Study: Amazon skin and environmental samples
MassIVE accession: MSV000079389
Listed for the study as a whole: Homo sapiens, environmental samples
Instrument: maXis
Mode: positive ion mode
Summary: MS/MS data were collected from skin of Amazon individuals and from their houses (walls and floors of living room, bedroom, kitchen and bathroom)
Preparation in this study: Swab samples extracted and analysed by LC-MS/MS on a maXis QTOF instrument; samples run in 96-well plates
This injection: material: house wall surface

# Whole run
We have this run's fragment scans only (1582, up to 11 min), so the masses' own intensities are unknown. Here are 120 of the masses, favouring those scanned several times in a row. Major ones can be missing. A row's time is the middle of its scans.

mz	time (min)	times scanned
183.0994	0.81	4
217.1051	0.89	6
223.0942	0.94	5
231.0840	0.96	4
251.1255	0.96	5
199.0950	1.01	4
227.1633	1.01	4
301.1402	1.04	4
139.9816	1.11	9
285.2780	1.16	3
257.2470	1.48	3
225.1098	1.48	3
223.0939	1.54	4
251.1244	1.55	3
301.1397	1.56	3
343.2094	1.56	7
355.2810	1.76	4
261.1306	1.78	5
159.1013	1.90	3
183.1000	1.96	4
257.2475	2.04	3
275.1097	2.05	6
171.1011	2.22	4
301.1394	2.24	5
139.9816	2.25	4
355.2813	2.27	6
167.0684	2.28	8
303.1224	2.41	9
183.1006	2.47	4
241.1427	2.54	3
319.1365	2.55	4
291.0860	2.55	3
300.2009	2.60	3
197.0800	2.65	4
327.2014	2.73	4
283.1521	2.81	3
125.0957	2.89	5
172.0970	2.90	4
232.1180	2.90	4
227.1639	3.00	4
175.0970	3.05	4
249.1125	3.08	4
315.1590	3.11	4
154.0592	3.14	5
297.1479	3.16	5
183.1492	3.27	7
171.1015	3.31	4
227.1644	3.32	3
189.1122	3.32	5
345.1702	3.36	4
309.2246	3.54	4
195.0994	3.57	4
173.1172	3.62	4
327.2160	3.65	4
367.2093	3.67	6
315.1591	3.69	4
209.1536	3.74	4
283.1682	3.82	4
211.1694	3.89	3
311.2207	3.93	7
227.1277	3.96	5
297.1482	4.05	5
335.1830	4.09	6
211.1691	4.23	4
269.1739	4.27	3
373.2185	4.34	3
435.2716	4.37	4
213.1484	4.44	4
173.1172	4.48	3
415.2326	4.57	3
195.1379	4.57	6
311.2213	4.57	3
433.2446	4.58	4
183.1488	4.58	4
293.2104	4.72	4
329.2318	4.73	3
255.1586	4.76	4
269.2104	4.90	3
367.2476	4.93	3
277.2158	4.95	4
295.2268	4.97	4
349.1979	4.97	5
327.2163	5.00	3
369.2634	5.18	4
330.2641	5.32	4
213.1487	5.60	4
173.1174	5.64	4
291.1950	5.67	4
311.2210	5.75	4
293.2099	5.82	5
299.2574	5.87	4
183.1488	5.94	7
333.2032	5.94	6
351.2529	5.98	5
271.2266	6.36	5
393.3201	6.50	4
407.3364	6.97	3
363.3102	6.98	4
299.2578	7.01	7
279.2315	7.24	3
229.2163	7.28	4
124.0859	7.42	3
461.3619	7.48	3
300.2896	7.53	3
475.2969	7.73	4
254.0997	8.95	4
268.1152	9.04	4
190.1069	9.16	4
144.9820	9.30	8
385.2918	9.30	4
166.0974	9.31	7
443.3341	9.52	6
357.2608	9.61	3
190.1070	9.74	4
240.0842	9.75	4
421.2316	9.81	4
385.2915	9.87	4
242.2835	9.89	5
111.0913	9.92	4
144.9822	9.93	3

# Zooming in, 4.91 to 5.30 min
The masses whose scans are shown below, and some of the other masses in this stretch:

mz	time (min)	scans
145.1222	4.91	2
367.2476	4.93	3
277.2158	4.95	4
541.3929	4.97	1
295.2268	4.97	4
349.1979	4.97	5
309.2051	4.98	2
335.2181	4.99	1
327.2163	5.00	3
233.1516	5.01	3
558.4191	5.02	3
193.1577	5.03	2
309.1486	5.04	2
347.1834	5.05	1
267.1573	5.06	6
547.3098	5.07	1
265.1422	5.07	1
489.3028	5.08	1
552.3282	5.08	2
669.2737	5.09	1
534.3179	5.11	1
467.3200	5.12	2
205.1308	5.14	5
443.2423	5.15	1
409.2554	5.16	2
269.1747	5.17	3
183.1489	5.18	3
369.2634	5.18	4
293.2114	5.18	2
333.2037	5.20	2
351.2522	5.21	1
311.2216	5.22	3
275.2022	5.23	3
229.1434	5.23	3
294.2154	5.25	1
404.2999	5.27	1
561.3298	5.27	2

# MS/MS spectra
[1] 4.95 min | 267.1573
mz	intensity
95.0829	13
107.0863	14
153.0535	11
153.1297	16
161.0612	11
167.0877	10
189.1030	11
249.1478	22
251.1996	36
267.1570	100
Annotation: Composition C13H24NaO4+; not identified further. Another ion of the same compound would help confirm this.

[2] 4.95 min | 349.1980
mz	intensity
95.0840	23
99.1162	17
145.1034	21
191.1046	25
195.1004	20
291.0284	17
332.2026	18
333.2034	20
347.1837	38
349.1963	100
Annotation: Best ion formula, uncertain: C15H29N2O7+. This spectrum alone may not be enough to confirm it.

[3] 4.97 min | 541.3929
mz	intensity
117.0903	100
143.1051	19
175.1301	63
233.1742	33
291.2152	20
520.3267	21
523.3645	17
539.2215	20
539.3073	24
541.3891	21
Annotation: Likely PPG (9), CC(O)COC(C)COC(C)COC(C)COC(C)COC(C)COC(C)COC(C)COC(C)CO (C27H56O10, [M+H]+). Some main peaks are unassigned, so the spectrum may be mixed.

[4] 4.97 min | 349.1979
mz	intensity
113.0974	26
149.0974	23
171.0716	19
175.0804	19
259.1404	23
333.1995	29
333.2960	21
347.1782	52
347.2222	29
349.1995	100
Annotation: Best ion formula, uncertain: C18H30NaO5+. Another ion of the same compound would help confirm this. Some main peaks are unassigned, so the spectrum may be mixed.

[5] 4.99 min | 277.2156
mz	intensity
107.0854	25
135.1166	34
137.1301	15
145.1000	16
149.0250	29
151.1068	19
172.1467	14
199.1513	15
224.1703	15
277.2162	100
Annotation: Composition C18H29O2+; not identified further.

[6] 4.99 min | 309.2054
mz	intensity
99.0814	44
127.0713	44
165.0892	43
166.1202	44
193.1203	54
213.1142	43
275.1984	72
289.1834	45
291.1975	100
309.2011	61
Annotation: By mass alone: 99.0814 C6H11O+.

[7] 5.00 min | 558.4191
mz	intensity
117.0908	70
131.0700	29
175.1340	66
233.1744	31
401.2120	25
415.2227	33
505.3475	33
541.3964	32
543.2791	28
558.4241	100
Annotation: Appears at about the same time as scan 3, and the two masses fit one molecule, C27H56O10, as [M+H]+ there and [M+NH4]+ here. From this scan alone: Not annotated.

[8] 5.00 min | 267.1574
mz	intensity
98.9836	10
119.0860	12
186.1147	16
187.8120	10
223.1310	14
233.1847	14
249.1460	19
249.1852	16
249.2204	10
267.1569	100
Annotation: Best ion formula, uncertain: C13H24NaO4+. Another ion of the same compound would help confirm this.

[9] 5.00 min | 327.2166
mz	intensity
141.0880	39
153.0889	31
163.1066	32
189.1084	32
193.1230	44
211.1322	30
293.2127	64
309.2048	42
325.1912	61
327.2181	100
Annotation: Best ion formula, uncertain: C18H31O5+. Some main peaks are unassigned, so the spectrum may be mixed.

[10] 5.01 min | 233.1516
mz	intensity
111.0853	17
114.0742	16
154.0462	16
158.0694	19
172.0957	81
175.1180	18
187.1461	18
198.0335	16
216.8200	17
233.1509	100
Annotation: Precursor loses CH2O2 to 187.1461.

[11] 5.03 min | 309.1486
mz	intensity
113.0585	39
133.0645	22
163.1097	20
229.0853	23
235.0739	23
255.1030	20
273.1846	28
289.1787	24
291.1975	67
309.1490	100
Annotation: Best ion formula, uncertain: C20H21O3+.

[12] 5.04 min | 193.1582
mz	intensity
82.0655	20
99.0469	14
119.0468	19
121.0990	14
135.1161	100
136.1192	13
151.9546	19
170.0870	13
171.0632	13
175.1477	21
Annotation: Composition C13H21O+; not identified further.

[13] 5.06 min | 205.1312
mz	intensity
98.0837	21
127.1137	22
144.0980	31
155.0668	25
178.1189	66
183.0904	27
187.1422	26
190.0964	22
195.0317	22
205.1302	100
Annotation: Composition C10H18N2NaO+; not identified further. Another ion of the same compound would help confirm this. Some main peaks are unassigned, so the spectrum may be mixed.

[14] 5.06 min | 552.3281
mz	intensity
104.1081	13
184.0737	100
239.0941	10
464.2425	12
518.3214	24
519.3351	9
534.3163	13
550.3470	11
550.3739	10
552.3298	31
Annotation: Best ion formula, uncertain: C26H51NO9P+. This scan alone may not settle the call.
Annotated peaks: 552.3298 C26H51NO9P+ (precursor); 534.3163 C26H49NO8P+ (loss of H2O); 464.2425 C21H39NO8P+ (loss of C5H12O); 184.0737 C5H15NO4P+; 104.1081 C5H14NO+

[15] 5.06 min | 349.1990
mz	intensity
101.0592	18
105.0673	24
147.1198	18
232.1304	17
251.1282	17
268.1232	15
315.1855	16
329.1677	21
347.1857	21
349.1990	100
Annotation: Best ion formula, uncertain: C18H30NaO5+. Another ion of the same compound would help confirm this.

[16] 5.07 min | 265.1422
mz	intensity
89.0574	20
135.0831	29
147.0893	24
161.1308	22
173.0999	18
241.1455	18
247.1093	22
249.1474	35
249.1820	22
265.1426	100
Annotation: Composition C15H21O4+; not identified further. This scan alone may not settle the call.

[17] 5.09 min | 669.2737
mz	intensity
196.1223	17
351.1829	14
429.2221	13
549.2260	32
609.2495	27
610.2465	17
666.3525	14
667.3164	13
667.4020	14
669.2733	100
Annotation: Best ion formula, uncertain: C30H46NaO15+.

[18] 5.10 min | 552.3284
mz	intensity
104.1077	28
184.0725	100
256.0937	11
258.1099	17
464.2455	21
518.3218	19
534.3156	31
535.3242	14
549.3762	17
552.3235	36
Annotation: Best ion formula, uncertain: C26H51NO9P+.
Annotated peaks: 552.3235 C26H51NO9P+ (precursor); 534.3156 C26H49NO8P+ (loss of H2O); 258.1099 C8H21NO6P+; 256.0937 C8H19NO6P+; 184.0725 C5H15NO4P+; 104.1077 C5H14NO+

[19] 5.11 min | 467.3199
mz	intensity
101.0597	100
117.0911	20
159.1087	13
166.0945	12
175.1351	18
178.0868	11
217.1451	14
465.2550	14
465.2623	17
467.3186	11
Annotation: Unknown.

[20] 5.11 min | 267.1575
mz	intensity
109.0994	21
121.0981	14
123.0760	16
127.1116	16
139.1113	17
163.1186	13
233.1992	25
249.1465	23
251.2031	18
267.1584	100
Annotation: Best ion formula, uncertain: C15H23O4+. This scan alone may not settle the call.

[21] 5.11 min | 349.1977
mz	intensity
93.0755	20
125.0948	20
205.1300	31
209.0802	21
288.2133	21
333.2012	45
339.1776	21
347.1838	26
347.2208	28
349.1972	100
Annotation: Best ion formula, uncertain: C18H30NaO5+. Another ion of the same compound would help confirm this. Some main peaks are unassigned, so the spectrum may be mixed.

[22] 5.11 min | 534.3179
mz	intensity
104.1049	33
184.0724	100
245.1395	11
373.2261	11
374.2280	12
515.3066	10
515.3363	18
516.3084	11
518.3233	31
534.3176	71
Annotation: A weak lead: PC 18:2, C26H48NO8P, [M+H]+.
Annotated peaks: 534.3176 C26H49NO8P+ (precursor); 516.3084 C26H47NO7P+ (loss of H2O); 374.2280 C15H37NO7P+ (loss of C11H12O); 245.1395 C12H21O5+; 184.0724 C5H15NO4P+

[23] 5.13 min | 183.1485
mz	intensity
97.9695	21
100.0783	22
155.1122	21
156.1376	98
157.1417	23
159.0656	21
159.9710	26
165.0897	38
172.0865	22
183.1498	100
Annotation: Best ion formula, uncertain: C10H19N2O+. This scan alone may not settle the call. Some main peaks are unassigned, so the spectrum may be mixed.

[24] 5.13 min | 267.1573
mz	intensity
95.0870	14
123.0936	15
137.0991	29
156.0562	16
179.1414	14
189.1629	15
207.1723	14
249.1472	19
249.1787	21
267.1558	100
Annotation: Best ion formula, uncertain: C13H24NaO4+. This spectrum alone may not be enough to confirm it.

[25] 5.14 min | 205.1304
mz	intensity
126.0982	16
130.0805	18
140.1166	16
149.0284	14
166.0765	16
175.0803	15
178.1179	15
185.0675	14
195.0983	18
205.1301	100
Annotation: Not annotated.

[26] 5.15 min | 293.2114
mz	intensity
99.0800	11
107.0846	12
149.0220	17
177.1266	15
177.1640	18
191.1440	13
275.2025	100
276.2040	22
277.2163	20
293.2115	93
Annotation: Composition C18H29O3+; not identified further.

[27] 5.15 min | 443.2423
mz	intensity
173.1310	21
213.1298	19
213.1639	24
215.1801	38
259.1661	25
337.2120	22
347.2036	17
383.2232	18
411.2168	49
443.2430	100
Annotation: Best ion formula, uncertain: C26H35O6+. Some main peaks are unassigned, so the spectrum may be mixed.

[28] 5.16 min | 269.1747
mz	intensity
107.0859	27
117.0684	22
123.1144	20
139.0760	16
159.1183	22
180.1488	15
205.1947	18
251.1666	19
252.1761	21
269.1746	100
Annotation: Composition C15H25O4+; not identified further. This scan alone may not settle the call.

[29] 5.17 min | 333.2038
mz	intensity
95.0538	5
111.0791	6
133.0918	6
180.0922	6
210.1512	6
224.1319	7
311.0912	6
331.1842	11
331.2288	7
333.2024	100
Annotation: Composition C18H30NaO4+; not identified further. Another ion of the same compound would help confirm this.

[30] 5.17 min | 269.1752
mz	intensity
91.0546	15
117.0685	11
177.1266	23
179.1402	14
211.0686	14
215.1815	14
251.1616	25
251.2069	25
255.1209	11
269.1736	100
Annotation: C15H25O4+; most likely C15H24O4 as [M+H]+. No structure assigned.

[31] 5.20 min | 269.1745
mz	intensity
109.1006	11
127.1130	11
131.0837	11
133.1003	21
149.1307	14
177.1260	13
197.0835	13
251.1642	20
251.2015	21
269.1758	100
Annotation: Composition C15H25O4+; not identified further.

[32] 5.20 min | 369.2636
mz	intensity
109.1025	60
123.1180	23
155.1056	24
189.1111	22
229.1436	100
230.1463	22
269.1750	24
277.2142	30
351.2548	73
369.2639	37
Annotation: Best ion formula, uncertain: C21H37O5+. This scan alone may not settle the call.

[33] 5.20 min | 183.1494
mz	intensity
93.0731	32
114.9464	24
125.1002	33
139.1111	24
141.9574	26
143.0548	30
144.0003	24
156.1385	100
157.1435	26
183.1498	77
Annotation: Best ion formula, uncertain: C10H19N2O+. Some main peaks are unassigned, so the spectrum may be mixed.

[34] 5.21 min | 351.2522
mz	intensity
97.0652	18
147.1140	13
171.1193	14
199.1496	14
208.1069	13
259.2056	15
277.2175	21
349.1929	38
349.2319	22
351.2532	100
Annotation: Best ion formula, uncertain: C21H35O4+.

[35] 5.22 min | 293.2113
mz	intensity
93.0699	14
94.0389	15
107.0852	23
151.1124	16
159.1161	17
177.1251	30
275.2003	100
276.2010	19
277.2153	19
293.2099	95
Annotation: Composition C18H29O3+; not identified further.
Annotated peaks: 293.2099 C18H29O3+ (precursor); 275.2003 C18H27O2+ (loss of H2O); 159.1161 C12H15+ (loss of C6H14O3); 151.1124 C10H15O+ (loss of C8H14O2); 107.0852 C8H11+ (loss of C10H18O3); 93.0699 C7H9+

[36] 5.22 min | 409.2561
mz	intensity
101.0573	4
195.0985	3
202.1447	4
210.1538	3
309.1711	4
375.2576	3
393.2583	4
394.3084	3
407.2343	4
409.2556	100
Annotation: Best ion formula, uncertain: C21H38NaO6+. Another ion of the same compound would help confirm this.

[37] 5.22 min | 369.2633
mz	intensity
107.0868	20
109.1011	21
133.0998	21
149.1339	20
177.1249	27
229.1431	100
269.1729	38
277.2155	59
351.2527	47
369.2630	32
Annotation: Best ion formula, uncertain: C21H37O5+. This scan alone may not settle the call.

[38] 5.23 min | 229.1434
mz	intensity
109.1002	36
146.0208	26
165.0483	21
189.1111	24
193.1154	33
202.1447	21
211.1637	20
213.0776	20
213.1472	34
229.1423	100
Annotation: Best ion formula, uncertain: C12H21O4+. Some main peaks are unassigned, so the spectrum may be mixed.

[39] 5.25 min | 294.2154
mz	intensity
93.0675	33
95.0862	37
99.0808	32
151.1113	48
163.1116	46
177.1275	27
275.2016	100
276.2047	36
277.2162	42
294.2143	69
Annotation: Best ion formula, uncertain: C18H29O3+. What was isolated is the M+1 isotope of that ion.

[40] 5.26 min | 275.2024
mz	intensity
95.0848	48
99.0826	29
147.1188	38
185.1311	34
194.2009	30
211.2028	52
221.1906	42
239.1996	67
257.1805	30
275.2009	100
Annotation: Composition C18H27O2+; not identified further. This scan alone may not settle the call. Some main peaks are unassigned, so the spectrum may be mixed.

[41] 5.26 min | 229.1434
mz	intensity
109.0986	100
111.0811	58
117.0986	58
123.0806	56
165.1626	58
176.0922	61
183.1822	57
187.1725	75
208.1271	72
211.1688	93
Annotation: By mass alone: 111.0811 C7H11O+.

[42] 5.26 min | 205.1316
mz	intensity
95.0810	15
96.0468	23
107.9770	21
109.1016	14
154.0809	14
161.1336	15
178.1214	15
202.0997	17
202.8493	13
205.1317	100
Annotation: Best ion formula, uncertain: C10H18N2NaO+. Another ion of the same compound would help confirm this.

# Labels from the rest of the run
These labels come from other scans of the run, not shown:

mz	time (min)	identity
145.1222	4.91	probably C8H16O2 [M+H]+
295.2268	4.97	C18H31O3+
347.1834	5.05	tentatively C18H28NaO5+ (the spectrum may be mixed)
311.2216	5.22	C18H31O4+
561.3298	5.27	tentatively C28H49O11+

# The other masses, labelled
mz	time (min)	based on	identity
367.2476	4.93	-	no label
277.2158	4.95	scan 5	probably C18H29O2+
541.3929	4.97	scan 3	likely PPG (9), C27H56O10 [M+H]+ (the spectrum may be mixed), usually a lab contaminant
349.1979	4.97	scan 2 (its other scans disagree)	tentatively C15H29N2O7+
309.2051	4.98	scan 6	no label
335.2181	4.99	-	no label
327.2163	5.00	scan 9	tentatively C18H31O5+ (the spectrum may be mixed)
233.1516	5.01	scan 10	no label
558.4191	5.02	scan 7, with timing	probably [M+NH4]+ of the molecule that gives 541.3929 (likely PPG (9)), usually a lab contaminant
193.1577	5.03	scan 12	probably C13H21O+
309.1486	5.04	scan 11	tentatively C20H21O3+
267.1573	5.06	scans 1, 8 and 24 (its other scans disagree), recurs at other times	probably C13H24NaO4+ (perhaps background, or a peak's tail)
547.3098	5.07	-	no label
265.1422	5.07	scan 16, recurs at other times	probably C15H21O4+ (perhaps background, or a peak's tail)
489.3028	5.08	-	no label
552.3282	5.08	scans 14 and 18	tentatively C26H51NO9P+
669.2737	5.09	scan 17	tentatively C30H46NaO15+
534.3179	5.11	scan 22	tentatively PC 18:2, C26H48NO8P [M+H]+
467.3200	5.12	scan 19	no label
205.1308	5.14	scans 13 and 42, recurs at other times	probably C10H18N2NaO+ (the spectrum may be mixed) (perhaps background, or a peak's tail)
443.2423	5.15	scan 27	tentatively C26H35O6+ (the spectrum may be mixed)
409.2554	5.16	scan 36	tentatively C21H38NaO6+
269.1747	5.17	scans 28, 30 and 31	probably C15H24O4 [M+H]+
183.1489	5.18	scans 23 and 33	tentatively C10H19N2O+ (the spectrum may be mixed)
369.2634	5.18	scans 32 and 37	tentatively C21H37O5+
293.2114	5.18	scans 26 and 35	probably C18H29O3+
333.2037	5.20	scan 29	probably C18H30NaO4+
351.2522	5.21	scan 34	tentatively C21H35O4+
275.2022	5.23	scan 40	probably C18H27O2+ (the spectrum may be mixed)
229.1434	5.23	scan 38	tentatively C12H21O4+ (the spectrum may be mixed)
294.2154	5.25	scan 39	perhaps an isotope peak of C18H29O3+
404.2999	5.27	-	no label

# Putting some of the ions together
- At 4.97 min, 2 masses probably come from one molecule, likely PPG (9) (C27H56O10), usually a lab contaminant: 541.3929 [M+H]+ and 558.4191 [M+NH4]+.